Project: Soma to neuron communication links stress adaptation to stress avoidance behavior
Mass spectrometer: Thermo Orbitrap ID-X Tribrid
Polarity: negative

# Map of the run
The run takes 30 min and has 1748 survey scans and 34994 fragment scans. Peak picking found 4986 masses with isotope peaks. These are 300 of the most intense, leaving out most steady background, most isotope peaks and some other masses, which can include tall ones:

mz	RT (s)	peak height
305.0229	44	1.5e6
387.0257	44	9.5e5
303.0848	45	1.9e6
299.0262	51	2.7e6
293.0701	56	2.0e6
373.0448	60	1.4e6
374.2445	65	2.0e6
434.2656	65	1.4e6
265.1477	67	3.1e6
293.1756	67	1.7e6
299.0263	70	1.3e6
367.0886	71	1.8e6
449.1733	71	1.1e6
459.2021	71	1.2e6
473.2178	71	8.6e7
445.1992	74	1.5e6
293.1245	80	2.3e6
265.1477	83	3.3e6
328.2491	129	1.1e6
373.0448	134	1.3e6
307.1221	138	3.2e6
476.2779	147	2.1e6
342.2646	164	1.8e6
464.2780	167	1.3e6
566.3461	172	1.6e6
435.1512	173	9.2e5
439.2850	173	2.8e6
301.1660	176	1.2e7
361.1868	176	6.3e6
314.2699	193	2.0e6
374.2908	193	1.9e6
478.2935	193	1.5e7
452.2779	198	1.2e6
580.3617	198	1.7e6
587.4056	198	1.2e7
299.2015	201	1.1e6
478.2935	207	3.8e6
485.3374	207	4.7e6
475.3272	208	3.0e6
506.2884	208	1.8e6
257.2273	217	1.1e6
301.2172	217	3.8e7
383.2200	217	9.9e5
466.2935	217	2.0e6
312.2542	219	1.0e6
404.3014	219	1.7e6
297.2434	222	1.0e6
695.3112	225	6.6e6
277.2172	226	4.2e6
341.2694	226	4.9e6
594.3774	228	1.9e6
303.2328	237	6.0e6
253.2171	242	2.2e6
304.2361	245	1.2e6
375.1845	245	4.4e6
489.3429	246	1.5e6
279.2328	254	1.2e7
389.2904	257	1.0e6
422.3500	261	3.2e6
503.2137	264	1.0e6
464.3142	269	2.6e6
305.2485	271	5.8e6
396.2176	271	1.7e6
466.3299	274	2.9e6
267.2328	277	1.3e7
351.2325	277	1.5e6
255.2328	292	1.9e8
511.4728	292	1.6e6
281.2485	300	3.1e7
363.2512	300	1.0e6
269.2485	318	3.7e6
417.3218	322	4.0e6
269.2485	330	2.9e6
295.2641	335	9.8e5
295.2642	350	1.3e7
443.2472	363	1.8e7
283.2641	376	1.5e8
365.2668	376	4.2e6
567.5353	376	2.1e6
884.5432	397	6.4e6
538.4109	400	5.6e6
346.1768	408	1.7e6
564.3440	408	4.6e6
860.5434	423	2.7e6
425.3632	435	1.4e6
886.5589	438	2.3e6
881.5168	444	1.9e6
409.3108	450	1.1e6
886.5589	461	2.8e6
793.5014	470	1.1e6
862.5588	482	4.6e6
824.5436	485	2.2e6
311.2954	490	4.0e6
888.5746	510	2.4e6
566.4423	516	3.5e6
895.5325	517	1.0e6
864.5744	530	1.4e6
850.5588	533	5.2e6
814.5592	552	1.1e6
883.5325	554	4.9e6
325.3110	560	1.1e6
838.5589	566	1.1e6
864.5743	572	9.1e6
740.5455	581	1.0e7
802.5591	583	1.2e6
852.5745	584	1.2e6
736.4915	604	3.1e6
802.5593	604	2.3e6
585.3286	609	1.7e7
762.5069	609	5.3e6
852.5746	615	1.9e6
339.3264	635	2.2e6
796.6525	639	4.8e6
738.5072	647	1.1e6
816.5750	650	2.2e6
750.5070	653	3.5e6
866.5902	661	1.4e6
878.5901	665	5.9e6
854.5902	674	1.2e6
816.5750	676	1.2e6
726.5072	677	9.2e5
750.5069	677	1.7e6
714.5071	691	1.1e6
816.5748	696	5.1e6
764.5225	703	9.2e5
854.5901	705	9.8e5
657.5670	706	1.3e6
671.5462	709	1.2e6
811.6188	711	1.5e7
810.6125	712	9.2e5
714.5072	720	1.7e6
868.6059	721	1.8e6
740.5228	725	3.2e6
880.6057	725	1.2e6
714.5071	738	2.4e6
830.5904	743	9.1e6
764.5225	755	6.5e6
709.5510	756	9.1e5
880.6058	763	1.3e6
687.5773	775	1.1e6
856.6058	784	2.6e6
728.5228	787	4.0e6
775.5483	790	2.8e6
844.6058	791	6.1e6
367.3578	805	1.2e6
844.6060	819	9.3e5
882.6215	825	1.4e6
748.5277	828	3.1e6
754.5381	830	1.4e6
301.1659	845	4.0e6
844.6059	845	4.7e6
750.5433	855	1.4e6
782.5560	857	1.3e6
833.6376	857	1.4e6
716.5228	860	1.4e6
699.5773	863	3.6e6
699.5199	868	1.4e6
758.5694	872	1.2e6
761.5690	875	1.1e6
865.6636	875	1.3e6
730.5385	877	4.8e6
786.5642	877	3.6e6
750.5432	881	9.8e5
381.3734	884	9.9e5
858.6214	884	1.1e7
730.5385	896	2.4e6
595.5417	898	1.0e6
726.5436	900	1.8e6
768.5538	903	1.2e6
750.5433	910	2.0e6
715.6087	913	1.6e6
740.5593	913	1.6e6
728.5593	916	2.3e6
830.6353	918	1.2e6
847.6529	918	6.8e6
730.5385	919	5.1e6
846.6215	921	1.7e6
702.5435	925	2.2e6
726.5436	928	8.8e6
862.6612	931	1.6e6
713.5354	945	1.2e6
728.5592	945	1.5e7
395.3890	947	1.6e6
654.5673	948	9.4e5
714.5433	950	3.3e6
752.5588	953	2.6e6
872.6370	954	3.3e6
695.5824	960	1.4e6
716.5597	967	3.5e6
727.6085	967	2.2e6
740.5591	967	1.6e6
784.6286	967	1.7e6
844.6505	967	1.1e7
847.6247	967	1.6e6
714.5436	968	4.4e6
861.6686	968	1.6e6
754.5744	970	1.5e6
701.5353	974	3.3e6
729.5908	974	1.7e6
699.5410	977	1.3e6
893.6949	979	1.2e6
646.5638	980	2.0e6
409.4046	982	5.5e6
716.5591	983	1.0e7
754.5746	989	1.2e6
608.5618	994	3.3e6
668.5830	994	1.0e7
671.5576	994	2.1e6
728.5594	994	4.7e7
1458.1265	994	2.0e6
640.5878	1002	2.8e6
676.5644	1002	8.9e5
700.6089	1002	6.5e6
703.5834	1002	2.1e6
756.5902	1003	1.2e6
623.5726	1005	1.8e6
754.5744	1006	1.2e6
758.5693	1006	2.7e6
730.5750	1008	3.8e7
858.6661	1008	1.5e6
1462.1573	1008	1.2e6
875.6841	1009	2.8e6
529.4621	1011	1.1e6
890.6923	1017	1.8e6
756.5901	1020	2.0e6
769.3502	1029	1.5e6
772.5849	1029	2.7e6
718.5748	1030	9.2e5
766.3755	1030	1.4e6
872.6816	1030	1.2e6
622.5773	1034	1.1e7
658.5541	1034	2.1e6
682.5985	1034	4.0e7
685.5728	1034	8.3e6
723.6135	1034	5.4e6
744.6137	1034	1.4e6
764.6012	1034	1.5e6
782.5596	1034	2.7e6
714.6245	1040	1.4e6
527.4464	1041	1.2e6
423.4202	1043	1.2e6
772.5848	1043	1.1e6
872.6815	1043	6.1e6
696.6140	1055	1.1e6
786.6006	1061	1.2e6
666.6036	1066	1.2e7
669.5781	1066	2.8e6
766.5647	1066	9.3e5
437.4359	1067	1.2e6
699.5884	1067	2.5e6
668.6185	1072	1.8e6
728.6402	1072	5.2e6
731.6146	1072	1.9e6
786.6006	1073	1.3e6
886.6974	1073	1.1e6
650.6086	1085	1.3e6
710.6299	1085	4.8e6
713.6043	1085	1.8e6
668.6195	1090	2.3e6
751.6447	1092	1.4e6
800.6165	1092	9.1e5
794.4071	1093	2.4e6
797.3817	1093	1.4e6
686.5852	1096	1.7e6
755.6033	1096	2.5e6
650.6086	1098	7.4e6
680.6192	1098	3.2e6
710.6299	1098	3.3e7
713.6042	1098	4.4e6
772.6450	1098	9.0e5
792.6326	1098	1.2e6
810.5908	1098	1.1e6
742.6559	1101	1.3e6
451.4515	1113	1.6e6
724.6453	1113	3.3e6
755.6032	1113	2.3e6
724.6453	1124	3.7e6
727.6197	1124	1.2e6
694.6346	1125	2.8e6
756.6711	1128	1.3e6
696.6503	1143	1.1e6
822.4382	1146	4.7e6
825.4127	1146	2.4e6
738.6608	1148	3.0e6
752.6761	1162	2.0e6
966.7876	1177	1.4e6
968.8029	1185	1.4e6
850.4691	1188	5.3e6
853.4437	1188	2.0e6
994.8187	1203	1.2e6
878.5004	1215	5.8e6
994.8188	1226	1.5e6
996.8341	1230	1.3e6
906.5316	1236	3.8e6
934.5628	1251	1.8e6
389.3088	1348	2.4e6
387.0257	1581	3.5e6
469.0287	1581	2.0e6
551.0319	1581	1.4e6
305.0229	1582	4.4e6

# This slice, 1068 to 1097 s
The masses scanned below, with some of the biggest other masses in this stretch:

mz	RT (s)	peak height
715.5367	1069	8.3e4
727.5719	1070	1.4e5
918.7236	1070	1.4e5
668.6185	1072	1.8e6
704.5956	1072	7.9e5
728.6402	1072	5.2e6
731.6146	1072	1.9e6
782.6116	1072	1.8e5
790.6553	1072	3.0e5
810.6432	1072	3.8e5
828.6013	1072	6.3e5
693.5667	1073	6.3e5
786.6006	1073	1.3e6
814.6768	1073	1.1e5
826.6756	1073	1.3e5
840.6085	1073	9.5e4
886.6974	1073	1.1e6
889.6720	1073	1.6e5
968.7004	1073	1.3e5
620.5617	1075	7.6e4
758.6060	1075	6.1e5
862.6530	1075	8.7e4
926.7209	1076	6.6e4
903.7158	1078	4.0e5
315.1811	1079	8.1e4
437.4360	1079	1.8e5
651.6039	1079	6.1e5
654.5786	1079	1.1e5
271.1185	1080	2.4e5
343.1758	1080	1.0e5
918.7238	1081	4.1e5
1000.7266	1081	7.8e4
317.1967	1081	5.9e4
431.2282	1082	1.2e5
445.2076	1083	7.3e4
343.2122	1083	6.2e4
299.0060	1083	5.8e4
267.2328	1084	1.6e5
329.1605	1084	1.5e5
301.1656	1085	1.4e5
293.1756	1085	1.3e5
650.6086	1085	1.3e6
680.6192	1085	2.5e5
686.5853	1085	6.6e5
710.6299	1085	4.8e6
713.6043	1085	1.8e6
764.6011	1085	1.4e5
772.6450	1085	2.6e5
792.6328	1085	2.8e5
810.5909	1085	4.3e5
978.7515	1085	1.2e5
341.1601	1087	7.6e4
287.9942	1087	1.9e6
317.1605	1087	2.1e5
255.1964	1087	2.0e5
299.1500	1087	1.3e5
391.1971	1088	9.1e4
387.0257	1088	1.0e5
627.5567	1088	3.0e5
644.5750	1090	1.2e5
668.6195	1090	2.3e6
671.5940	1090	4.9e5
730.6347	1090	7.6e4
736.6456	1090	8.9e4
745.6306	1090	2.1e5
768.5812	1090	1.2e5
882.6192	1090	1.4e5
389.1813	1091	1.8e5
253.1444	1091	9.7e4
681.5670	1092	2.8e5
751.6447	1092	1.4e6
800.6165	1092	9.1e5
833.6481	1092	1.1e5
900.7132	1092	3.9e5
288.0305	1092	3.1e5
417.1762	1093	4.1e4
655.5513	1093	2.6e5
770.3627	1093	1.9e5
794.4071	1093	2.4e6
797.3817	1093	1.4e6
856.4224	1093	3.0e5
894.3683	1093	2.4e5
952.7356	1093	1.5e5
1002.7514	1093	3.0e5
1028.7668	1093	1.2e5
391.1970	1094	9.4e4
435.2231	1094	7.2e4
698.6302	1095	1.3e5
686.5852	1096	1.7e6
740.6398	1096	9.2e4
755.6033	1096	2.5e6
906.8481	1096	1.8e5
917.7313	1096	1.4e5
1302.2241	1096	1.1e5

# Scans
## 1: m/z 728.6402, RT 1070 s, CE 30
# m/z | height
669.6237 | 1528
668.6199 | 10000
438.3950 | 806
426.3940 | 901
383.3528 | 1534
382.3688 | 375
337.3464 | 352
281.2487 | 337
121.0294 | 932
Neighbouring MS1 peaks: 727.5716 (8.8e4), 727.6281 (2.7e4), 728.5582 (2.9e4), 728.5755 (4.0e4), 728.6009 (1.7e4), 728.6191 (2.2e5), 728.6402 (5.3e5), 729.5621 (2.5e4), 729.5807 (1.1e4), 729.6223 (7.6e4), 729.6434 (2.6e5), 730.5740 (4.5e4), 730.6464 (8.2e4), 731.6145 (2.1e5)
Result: Likely formula C41H83NO5 ([M+CH3COO]-, ion C43H86NO7-). Estimated probability 0.99.
Fragment ions: 668.6199 C41H82NO5- (loss of C2H4O2); 438.3950 C27H52NO3-; 426.3940 C26H52NO3-; 383.3528 C24H47O3-; 121.0294 C7H5O2-

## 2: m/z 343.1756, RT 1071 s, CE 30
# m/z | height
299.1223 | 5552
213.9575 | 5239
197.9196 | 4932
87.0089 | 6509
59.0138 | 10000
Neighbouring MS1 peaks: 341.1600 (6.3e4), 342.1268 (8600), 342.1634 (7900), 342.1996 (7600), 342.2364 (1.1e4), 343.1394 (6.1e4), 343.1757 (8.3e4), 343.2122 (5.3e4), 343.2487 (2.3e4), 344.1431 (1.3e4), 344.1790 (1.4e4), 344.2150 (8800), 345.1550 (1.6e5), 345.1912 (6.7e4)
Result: Ion formula C17H27O7-; adduct and structure open. Estimated probability 0.90.
Fragment ions: 87.0089 C3H3O3-; 59.0138 C2H3O2-

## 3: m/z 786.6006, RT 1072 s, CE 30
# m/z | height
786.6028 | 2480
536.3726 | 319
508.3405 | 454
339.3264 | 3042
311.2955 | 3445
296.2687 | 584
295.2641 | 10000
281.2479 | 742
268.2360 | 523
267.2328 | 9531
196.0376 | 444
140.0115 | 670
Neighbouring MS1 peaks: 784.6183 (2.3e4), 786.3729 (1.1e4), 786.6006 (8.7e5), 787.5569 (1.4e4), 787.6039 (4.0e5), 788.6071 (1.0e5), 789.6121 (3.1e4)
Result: [M-H]- of PE 39:1, C44H86NO8P (rule-based lipid annotation).
Fragment ions: 786.6028 precursor; 508.3405 C25H51NO7P-; 339.3264 C22H43O2-; 311.2955 C20H39O2-; 295.2641 C19H35O2-; 281.2479 C18H33O2-; 267.2328 C17H31O2-; 196.0376 C5H11NO5P-; 140.0115 C2H7NO4P-

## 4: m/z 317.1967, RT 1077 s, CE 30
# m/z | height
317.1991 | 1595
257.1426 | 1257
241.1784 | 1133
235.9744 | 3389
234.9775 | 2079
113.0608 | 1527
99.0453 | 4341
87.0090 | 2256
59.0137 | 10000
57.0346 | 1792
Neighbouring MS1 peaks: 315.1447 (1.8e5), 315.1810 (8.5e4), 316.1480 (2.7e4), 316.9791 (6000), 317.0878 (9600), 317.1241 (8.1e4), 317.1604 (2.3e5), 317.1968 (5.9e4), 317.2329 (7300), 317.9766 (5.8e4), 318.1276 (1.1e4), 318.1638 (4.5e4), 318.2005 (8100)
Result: Tentative composition C16H29O6-. Estimated probability 0.61. The spectrum may be mixed.
Fragment ions: 317.1991 precursor; 113.0608 C6H9O2-; 99.0453 C5H7O2-; 87.0090 C3H3O3-; 59.0137 C2H3O2-; 57.0346 C3H5O-

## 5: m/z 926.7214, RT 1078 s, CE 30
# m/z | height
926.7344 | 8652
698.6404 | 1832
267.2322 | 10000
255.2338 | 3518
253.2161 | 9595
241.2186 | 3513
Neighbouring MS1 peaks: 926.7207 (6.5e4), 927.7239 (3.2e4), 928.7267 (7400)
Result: Tentative composition C53H101NO9P-.

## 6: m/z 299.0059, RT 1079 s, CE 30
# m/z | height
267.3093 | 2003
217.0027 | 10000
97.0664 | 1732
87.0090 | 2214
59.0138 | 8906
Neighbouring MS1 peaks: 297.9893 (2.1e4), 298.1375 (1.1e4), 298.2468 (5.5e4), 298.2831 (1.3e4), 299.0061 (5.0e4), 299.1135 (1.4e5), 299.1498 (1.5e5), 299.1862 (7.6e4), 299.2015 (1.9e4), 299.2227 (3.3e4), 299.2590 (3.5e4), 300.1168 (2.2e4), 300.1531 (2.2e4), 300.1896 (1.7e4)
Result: No formula scored well. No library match. The spectrum may be mixed.

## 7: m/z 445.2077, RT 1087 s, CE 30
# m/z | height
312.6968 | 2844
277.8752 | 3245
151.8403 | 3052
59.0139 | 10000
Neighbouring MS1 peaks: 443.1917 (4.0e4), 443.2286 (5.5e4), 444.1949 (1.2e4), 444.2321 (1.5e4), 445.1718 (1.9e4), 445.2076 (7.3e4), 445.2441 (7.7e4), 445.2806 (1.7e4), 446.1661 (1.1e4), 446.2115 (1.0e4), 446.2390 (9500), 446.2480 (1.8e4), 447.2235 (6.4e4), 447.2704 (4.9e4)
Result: Tentative composition C21H33O10-. This scan alone may not settle the call. Estimated probability 0.83. The spectrum may be mixed.
Fragment ions: 59.0139 C2H3O2-

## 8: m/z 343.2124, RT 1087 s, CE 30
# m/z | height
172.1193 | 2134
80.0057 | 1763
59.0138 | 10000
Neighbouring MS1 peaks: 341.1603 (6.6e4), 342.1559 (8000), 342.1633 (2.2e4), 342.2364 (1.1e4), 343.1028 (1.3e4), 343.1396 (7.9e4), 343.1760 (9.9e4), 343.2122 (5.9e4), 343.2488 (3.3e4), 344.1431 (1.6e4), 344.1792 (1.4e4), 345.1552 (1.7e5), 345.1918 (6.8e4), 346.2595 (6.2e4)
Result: Tentative composition C18H31O6-. Estimated probability 0.83. The spectrum may be mixed.
Fragment ions: 59.0138 C2H3O2-

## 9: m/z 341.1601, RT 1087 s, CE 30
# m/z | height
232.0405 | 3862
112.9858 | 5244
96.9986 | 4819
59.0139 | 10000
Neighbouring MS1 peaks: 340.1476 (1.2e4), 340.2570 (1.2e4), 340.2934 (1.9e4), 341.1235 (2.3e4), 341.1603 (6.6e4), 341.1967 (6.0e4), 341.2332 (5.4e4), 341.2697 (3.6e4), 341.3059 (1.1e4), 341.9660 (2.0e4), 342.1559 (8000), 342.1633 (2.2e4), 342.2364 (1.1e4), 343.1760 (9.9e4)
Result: Tentative composition C17H25O7-. The spectrum may be mixed.

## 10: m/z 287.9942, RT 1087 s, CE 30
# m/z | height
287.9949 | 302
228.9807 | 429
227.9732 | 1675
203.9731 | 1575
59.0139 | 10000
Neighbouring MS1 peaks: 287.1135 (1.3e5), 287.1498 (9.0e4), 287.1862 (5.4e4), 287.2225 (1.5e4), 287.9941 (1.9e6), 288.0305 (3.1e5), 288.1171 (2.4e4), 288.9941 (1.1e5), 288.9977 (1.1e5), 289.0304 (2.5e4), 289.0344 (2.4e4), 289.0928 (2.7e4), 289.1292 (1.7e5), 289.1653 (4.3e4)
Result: Neutral losses: C2H4O2 to 227.9732. Tentative formulas, best first: C8H8N3O5P2-, score 0.60. If right, neutral C8H9N3O5P2, [M-H]-. If C8H8N3O5P2-: assigned ions: 227.9732 C6H4N3O3P2-, 203.9731 C4H4N3O3P2-, 59.0139 C2H3O2-. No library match.

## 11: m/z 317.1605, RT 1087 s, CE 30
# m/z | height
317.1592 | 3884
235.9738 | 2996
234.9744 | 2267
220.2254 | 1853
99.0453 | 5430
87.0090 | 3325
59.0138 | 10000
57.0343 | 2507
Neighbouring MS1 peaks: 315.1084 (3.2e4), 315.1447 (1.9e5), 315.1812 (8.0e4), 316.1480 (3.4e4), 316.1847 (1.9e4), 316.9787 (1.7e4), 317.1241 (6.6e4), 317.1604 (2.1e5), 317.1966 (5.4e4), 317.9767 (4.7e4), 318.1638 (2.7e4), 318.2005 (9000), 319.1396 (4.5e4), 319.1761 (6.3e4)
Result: Tentative composition C15H25O7-. Estimated probability 0.84.
Fragment ions: 317.1592 precursor; 99.0453 C5H7O2-; 87.0090 C3H3O3-; 59.0138 C2H3O2-; 57.0343 C3H5O-

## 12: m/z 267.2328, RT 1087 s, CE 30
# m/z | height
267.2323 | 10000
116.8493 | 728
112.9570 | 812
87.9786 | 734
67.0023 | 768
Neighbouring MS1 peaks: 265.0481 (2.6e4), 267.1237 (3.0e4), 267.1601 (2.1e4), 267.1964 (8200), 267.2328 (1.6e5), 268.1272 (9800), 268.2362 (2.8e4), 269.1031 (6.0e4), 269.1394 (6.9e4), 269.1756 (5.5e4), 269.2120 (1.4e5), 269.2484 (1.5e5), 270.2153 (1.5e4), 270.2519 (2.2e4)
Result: Tentative composition C17H31O2-. This scan alone may not settle the call.

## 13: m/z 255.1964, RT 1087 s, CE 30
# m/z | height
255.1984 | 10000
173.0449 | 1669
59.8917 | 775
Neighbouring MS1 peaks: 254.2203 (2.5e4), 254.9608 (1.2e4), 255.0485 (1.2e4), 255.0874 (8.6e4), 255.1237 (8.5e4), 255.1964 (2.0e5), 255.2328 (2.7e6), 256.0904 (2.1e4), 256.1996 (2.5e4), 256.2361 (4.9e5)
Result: Tentative composition C15H27O3-. This scan alone may not settle the call. The spectrum may be mixed.

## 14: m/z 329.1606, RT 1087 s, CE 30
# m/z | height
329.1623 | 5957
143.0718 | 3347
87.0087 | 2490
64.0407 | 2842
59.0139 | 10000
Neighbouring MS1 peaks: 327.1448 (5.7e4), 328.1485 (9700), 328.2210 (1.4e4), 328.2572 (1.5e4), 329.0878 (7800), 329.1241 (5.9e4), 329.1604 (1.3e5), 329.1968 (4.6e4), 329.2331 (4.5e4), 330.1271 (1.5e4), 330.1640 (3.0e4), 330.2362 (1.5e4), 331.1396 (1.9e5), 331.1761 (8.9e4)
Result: Ion formula C16H25O7-; adduct and structure open. This scan alone may not settle the call. Estimated probability 0.94. The spectrum may be mixed.
Fragment ions: 329.1623 precursor; 143.0718 C7H11O3- (loss of C9H14O4); 87.0087 C3H3O3-; 59.0139 C2H3O2-

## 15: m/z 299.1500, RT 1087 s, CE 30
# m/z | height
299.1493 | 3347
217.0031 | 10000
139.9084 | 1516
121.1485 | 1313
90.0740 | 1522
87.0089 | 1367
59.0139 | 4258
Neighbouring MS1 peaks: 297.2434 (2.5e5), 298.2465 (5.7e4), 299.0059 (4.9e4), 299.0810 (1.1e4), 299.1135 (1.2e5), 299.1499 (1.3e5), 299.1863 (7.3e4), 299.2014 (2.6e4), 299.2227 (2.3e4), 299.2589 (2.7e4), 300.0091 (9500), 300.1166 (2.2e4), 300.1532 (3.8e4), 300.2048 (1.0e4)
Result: Tentative composition C15H23O6-. Another ion of the same compound would help confirm this. The spectrum may be mixed.

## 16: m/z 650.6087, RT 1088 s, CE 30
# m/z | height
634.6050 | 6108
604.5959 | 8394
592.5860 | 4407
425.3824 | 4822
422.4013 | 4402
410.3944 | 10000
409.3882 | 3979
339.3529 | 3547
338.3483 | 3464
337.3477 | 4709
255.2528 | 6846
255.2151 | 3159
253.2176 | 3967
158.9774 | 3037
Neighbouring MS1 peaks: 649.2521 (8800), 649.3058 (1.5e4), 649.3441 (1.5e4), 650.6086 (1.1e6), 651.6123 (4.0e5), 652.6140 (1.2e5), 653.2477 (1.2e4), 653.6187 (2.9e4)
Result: Ion formula C41H80NO4-; adduct and structure open. This scan alone may not settle the call. Much of the strong signal is not assigned to this ion.

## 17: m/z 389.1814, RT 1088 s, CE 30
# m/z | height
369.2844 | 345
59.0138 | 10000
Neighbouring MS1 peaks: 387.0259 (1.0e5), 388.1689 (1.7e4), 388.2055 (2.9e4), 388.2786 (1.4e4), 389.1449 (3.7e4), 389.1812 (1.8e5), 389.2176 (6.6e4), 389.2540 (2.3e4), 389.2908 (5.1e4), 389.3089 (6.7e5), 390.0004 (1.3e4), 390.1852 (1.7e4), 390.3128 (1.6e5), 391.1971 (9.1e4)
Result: Tentative composition C18H29O9-. Estimated probability 0.67. The spectrum may be mixed.
Fragment ions: 59.0138 C2H3O2-

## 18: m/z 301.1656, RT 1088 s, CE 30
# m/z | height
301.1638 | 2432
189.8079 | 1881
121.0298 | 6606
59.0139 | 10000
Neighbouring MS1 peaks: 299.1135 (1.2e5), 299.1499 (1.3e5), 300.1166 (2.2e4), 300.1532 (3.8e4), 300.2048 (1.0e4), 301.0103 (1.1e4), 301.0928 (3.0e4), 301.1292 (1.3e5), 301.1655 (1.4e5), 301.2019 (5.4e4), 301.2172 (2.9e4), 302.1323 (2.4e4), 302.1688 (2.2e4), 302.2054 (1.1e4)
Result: Tentative composition C15H25O6-. Estimated probability 0.85. The spectrum may be mixed.
Fragment ions: 301.1638 precursor; 121.0298 C7H5O2-; 59.0139 C2H3O2-

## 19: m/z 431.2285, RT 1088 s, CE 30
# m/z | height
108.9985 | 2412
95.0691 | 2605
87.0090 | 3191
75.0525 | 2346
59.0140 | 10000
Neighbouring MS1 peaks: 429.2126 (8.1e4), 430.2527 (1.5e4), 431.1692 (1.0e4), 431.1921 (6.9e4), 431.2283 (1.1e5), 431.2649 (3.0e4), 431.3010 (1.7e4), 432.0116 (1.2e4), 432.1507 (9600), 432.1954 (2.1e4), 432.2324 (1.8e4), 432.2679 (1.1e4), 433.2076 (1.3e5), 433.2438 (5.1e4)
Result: Ion formula C21H35O9-; adduct and structure open. This scan alone may not settle the call. Estimated probability 0.98. The spectrum may be mixed.
Fragment ions: 87.0090 C3H3O3-; 59.0140 C2H3O2-

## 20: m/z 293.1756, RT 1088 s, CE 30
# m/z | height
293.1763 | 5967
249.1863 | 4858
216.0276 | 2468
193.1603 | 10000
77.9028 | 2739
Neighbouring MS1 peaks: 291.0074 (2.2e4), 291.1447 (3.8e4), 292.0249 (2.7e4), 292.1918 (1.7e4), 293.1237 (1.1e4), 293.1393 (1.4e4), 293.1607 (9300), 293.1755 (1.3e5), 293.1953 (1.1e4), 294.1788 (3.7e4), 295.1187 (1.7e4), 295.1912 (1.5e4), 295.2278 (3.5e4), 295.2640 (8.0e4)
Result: Likely formula C17H26O4 ([M-H]-, ion C17H25O4-). Estimated probability 0.79.
Candidates for C17H26O4 [M-H]-, with the chance of each: CC(C(=O)O)C(=O)OC1(C(C)C)C2CC3CC(C2)CC1C3, p=9%; CC(C(=O)O)C(=O)OC1(C(C)C)CC2CC1C1CCCC21, p=4%; not listed, p=87%
Fragment ions: 293.1763 precursor; 249.1863 C16H25O2- (loss of CO2); 193.1603 C13H21O- (loss of C4H4O3)

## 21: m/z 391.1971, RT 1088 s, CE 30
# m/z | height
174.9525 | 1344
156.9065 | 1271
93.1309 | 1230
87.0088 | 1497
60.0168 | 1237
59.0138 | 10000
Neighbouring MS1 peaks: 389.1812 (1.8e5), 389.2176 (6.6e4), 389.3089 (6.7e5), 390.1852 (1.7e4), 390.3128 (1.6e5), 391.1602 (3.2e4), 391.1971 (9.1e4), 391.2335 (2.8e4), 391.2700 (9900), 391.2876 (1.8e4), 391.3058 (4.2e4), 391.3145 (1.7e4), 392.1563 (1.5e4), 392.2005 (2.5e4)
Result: Ion formula C18H31O9-; adduct and structure open. This scan alone may not settle the call. Estimated probability 0.94. The spectrum may be mixed.
Fragment ions: 87.0088 C3H3O3-; 59.0138 C2H3O2-

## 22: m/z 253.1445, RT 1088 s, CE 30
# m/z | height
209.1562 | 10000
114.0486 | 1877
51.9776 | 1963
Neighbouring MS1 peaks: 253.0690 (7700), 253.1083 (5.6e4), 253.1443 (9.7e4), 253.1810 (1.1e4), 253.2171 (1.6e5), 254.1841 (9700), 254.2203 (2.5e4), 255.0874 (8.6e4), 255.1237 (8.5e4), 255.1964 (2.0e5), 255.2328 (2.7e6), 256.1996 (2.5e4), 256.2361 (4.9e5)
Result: Ion formula C14H21O4-; adduct and structure open. This scan alone may not settle the call. The spectrum may be mixed.

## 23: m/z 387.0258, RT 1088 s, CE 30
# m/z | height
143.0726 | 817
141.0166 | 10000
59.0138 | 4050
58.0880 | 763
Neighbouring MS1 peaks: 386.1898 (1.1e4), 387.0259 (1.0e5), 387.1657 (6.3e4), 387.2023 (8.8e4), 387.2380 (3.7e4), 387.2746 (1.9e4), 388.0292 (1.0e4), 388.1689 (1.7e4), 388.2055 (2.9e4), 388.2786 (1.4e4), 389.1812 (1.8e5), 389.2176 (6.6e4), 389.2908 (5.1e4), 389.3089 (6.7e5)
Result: Likely salt cluster ion: C10H15O10Na4-. This scan alone may not settle the call. Estimated probability 0.86. The spectrum may be mixed.

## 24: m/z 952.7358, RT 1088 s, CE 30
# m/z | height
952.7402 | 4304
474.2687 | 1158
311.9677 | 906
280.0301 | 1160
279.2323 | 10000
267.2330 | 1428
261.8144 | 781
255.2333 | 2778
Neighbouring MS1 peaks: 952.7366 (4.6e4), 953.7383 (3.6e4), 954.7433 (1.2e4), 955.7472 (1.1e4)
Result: Tentative composition C55H103NO9P-. Estimated probability 0.65.
Candidates for C55H104NO9P [M-H]-, with the chance of each: CCCCCC=CCC=CCCCCCCCC(=O)OC(COC(=O)CCCCCCCCCCCCCCC)COP(=O)(O)OCCNC(=O)CCCCCCCCCCCCCCC, p=7%; CCCCCC=CCC=CCCCCCCCC(=O)OCC(COP(=O)(O)OCCNC(=O)CCCCCCCCCCCCCCC)OC(=O)CCCCCCCCCCCCCCC, p=4%; CCCCCC=CCC=CCCCCCCCC(=O)OCC(COP(=O)(O)OCCNC(=O)CCCCC)OC(=O)CCCCCCCCCCCCCCCCCCCCCCCCC, p=4%; CCCCCC=CCC=CCCCCCCCC(=O)OCC(COP(=O)(O)OCCNC(=O)CCCCCCC)OC(=O)CCCCCCCCCCCCCCCCCCCCCCC, p=4%; CCCCCC=CCC=CCCCCCCCC(=O)OCC(COP(=O)(O)OCCNC(=O)CCCCCCCCC)OC(=O)CCCCCCCCCCCCCCCCCCCCC, p=3%; not listed, p=78%
Fragment ions: 952.7402 precursor; 280.0301 C16H9O3P-•; 279.2323 C18H31O2-; 267.2330 C17H31O2-; 255.2333 C16H31O2-

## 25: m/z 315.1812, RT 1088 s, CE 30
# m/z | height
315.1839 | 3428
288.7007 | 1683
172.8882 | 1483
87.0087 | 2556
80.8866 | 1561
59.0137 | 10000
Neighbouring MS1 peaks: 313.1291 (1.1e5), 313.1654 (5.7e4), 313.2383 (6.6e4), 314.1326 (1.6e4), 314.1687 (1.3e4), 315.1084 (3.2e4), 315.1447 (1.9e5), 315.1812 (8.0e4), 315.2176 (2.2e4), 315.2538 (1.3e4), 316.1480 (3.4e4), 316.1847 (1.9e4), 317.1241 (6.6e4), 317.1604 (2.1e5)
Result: Tentative composition C16H27O6-. Estimated probability 0.86. The spectrum may be mixed.
Fragment ions: 315.1839 precursor; 87.0087 C3H3O3-; 59.0137 C2H3O2-

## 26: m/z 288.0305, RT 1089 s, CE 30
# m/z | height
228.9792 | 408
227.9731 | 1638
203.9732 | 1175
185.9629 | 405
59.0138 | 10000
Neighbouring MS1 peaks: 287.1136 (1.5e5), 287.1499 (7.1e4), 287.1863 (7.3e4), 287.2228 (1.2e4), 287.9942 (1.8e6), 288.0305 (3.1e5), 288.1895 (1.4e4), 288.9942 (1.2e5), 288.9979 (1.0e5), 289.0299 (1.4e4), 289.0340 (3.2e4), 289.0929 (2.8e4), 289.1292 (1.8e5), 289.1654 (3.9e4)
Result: Tentative formulas, best first: C11H12Cl2N3O2-, score 0.45. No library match. The spectrum may be mixed.

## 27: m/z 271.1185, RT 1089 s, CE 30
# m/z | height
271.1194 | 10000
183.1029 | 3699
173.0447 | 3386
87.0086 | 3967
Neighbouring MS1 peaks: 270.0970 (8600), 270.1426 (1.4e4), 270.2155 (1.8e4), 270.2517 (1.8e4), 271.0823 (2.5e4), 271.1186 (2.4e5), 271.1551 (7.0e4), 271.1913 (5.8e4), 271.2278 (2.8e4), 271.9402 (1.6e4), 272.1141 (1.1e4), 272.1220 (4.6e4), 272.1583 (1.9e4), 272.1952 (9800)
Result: Tentative composition C13H19O6-. This scan alone may not settle the call. Estimated probability 0.88.
Fragment ions: 271.1194 precursor; 183.1029 C10H15O3- (loss of C3H4O3); 173.0447 C7H9O5- (loss of C6H10O); 87.0086 C3H3O3- (loss of C10H16O3)

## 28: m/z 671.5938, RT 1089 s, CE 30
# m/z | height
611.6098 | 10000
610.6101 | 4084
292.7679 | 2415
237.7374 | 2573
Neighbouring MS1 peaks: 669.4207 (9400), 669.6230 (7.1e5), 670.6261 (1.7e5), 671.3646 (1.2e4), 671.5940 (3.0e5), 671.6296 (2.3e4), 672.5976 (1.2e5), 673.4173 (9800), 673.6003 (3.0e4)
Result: Reads as inorganic or metal-containing ion. Estimated probability 0.65.

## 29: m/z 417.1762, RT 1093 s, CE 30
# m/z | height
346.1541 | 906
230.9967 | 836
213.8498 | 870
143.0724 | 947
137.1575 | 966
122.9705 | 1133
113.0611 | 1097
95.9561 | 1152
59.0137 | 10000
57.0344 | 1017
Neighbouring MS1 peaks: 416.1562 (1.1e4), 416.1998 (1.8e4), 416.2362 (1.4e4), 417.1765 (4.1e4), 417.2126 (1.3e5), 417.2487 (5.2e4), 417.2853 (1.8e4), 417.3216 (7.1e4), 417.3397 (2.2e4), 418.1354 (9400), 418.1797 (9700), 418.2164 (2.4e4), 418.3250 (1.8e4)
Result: Ion formula C19H29O10-; adduct and structure open. This scan alone may not settle the call. Estimated probability 0.93. The spectrum may be mixed.
Fragment ions: 113.0611 C6H9O2-; 59.0137 C2H3O2-; 57.0344 C3H5O-

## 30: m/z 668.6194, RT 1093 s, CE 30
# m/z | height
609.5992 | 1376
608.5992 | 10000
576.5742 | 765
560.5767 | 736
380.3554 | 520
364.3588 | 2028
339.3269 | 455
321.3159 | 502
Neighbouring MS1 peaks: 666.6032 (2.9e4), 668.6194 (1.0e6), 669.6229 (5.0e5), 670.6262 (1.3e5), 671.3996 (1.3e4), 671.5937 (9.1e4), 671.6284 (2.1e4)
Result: [M+CH3COO]- of Cer 39:0;O2, C39H79NO3. Estimated probability 0.97.
Fragment ions: 608.5992 C39H78NO3- (loss of C2H4O2); 560.5767 C38H74NO- (loss of C3H8O4); 364.3588 C24H46NO-; 339.3269 C22H43O2-; 321.3159 C22H41O-

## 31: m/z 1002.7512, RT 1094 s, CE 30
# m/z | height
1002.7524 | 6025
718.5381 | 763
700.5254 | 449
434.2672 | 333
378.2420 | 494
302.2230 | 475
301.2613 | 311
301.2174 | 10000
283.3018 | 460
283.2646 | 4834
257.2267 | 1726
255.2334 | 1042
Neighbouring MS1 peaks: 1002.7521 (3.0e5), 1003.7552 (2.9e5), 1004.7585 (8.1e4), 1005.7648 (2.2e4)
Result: Likely formula C59H106NO9P ([M-H]-, ion C59H105NO9P-). Estimated probability 0.98. Class: Glycerophospholipids.
Candidates for C59H106NO9P [M-H]-, with the chance of each: CCC=CCC=CCC=CCC=CCC=CCCCC(=O)OC(COC(=O)CCCCCCCCCCCCCCCCC)COP(=O)(O)OCCNC(=O)CCCCCCCCCCCCCCC, p=28%; CCC=CCC=CCC=CCC=CCC=CCCCC(=O)OCC(COP(=O)(O)OCCNC(=O)CCCCCCCCCCCCCCC)OC(=O)CCCCCCCCCCCCCCCCC, p=13%; not listed, p=59%
Fragment ions: 1002.7524 precursor; 718.5381 C39H77NO8P-; 378.2420 C18H37NO5P-; 301.2174 C20H29O2-; 283.2646 C18H35O2-; 257.2267 C19H29-; 255.2334 C16H31O2-

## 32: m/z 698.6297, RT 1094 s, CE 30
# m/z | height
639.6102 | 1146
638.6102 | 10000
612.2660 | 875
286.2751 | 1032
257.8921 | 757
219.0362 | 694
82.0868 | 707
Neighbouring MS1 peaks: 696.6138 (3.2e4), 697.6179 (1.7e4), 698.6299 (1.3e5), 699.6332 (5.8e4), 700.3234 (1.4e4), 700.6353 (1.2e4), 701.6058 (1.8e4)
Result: Tentatively the lipid Cer 40:0;O3 (C40H81NO4, [M+CH3COO]-). This scan alone may not settle the call. Estimated probability 0.67.
Fragment ions: 638.6102 C40H80NO4- (loss of C2H4O2); 286.2751 C17H36NO2-

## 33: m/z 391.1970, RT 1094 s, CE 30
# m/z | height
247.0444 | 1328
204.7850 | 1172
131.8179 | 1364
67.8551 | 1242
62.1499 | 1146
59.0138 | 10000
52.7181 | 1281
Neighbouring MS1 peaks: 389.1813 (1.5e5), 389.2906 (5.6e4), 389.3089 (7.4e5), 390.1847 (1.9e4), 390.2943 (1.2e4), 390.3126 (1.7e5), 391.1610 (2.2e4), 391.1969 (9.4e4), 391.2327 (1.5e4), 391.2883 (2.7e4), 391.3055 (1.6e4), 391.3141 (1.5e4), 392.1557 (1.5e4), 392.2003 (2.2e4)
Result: Tentative composition C18H31O9-. Estimated probability 0.54. The spectrum may be mixed.
Fragment ions: 59.0138 C2H3O2-

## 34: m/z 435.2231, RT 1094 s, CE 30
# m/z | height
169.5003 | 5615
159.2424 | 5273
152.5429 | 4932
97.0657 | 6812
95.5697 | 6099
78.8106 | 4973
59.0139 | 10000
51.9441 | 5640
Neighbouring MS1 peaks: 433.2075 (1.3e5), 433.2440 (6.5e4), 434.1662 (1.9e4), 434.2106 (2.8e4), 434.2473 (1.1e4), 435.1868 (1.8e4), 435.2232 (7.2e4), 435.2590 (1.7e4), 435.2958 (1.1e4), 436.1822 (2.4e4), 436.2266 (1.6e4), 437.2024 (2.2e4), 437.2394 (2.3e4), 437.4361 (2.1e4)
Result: Tentative composition C20H35O10-. This scan alone may not settle the call. Much of the strong signal is not assigned to this ion.

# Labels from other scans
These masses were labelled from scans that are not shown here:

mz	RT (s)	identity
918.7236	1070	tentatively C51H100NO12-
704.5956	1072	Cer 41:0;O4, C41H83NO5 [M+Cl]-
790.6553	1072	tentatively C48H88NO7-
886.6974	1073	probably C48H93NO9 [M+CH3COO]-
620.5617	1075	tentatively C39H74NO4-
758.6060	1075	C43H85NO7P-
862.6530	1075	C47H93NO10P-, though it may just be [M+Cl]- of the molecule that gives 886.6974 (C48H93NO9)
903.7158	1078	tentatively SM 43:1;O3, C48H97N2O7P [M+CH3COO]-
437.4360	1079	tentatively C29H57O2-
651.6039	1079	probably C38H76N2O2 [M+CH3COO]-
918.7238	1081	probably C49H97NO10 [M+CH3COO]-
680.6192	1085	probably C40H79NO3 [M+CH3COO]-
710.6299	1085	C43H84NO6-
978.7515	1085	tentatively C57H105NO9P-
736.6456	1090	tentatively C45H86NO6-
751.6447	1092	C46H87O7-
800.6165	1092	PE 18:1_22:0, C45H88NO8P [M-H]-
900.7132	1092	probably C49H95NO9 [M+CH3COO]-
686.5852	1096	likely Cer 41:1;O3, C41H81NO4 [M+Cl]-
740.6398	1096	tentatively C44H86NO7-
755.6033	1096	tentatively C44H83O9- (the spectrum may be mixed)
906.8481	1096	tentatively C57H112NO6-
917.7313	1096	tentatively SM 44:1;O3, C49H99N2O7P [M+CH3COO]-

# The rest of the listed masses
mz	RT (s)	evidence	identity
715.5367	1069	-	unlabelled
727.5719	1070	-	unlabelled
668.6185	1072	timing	probably [M-H]- of the molecule that gives 704.5956 (Cer 41:0;O4)
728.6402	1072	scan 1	probably C41H83NO5 [M+CH3COO]-
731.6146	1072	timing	probably [M+NO3]- of the molecule that gives 704.5956 (Cer 41:0;O4)
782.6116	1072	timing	probably [M+CF3COO]- of the molecule that gives 704.5956 (Cer 41:0;O4)
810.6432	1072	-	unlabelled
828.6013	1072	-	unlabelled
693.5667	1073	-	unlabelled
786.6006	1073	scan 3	PE 39:1, C44H86NO8P [M-H]-
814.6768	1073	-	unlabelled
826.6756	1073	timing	probably [M-H]- of the molecule that gives 886.6974 (C48H93NO9)
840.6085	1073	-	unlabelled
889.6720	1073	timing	probably [M+NO3]- of the molecule that gives 886.6974 (C48H93NO9)
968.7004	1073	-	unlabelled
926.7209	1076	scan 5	tentatively C53H101NO9P-
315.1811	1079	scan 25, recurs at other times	tentatively C16H27O6- (the spectrum may be mixed) (perhaps background, or a peak's tail)
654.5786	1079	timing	probably [M+NO3]- of the molecule that gives 651.6039 (C38H76N2O2)
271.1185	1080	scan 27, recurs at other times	tentatively C13H19O6- (perhaps background, or a peak's tail)
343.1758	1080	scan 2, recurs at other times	C17H27O7- (perhaps background, or a peak's tail)
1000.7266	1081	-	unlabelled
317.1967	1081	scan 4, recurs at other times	tentatively C16H29O6- (the spectrum may be mixed) (perhaps background, or a peak's tail)
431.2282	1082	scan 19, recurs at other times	probably C21H35O9- (the spectrum may be mixed) (perhaps background, or a peak's tail)
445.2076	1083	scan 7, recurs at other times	tentatively C21H33O10- (the spectrum may be mixed) (perhaps background, or a peak's tail)
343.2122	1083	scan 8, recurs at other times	tentatively C18H31O6- (the spectrum may be mixed) (perhaps background, or a peak's tail)
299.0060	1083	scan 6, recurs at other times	unlabelled (perhaps background, or a peak's tail)
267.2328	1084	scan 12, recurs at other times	tentatively C17H31O2- (perhaps background, or a peak's tail)
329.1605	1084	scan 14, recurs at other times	probably C16H25O7- (the spectrum may be mixed) (perhaps background, or a peak's tail)
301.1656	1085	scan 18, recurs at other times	tentatively C15H25O6- (the spectrum may be mixed) (perhaps background, or a peak's tail)
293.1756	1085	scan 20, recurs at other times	probably C17H26O4 [M-H]- (perhaps background, or a peak's tail)
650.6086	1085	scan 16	probably C41H80NO4- (the spectrum may be mixed), which with 686.5853, 713.6043 and 764.6011 fits [M-H]- of C41H81NO4
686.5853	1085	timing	probably [M+Cl]- of the molecule that gives 650.6086 (C41H81NO4)
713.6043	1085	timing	probably [M+NO3]- of the molecule that gives 650.6086 (C41H81NO4)
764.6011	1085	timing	probably [M+CF3COO]- of the molecule that gives 650.6086 (C41H81NO4)
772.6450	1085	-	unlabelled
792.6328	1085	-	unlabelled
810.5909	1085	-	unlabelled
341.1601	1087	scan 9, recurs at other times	tentatively C17H25O7- (the spectrum may be mixed) (perhaps background, or a peak's tail)
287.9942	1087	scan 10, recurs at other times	unlabelled (perhaps background, or a peak's tail)
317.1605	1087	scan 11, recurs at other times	tentatively C15H25O7- (perhaps background, or a peak's tail)
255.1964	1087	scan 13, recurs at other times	tentatively C15H27O3- (the spectrum may be mixed) (perhaps background, or a peak's tail)
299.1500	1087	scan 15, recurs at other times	tentatively C15H23O6- (the spectrum may be mixed) (perhaps background, or a peak's tail)
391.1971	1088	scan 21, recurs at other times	probably C18H31O9- (the spectrum may be mixed) (perhaps background, or a peak's tail)
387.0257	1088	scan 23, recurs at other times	probably a salt cluster ion (perhaps background, or a peak's tail)
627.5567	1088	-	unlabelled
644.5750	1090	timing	probably [M+Cl]- of the molecule that gives 668.6195 (Cer 39:0;O2)
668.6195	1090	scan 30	Cer 39:0;O2, C39H79NO3 [M+CH3COO]-
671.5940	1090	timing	probably [M+NO3]- of the molecule that gives 668.6195 (Cer 39:0;O2)
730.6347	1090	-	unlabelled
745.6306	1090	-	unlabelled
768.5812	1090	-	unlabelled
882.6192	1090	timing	probably [M-H+CH3COONa]- of the molecule that gives 800.6165 (PE 18:1_22:0)
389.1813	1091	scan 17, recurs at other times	tentatively C18H29O9- (the spectrum may be mixed) (perhaps background, or a peak's tail)
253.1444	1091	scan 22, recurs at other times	probably C14H21O4- (the spectrum may be mixed) (perhaps background, or a peak's tail)
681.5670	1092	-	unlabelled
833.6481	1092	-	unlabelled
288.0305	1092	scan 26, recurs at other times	unlabelled (perhaps background, or a peak's tail)
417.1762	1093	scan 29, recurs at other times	probably C19H29O10- (the spectrum may be mixed) (perhaps background, or a peak's tail)
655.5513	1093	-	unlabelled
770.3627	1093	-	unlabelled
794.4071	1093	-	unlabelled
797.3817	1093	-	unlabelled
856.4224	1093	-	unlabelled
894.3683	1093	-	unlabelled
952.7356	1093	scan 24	tentatively C55H103NO9P-
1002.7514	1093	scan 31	probably C59H106NO9P [M-H]-
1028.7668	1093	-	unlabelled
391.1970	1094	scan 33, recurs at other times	tentatively C18H31O9- (the spectrum may be mixed) (perhaps background, or a peak's tail)
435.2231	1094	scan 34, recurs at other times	tentatively C20H35O10- (the spectrum may be mixed) (perhaps background, or a peak's tail)
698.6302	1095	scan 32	tentatively Cer 40:0;O3, C40H81NO4 [M+CH3COO]-
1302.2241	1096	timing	probably [2M-H]- of the molecule that gives 686.5852 (likely Cer 41:1;O3)

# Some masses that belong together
- At 1072 s, 4 masses probably come from one molecule, Cer 41:0;O4 (C41H83NO5): 704.5956 [M+Cl]-, 668.6185 [M-H]-, 731.6146 [M+NO3]- and 782.6116 [M+CF3COO]-.
- At 1073 s, 3 masses probably come from one molecule, C48H93NO9: 886.6974 [M+CH3COO]-, 826.6756 [M-H]- and 889.6720 [M+NO3]-.
- At 1079 s, 2 masses probably come from one molecule, C38H76N2O2: 651.6039 [M+CH3COO]- and 654.5786 [M+NO3]-.
- At 1085 s, 4 masses probably come from one molecule, C41H81NO4: 650.6086 [M-H]-, 686.5853 [M+Cl]-, 713.6043 [M+NO3]- and 764.6011 [M+CF3COO]-.
- At 1090 s, 3 masses probably come from one molecule, Cer 39:0;O2 (C39H79NO3): 668.6195 [M+CH3COO]-, 644.5750 [M+Cl]- and 671.5940 [M+NO3]-.
- At 1092 s, 2 masses probably come from one molecule, PE 18:1_22:0 (C45H88NO8P): 800.6165 [M-H]- and 882.6192 [M-H+CH3COONa]-.
- At 1096 s, 2 masses probably come from one molecule, likely Cer 41:1;O3 (C41H81NO4): 686.5852 [M+Cl]- and 1302.2241 [2M-H]-.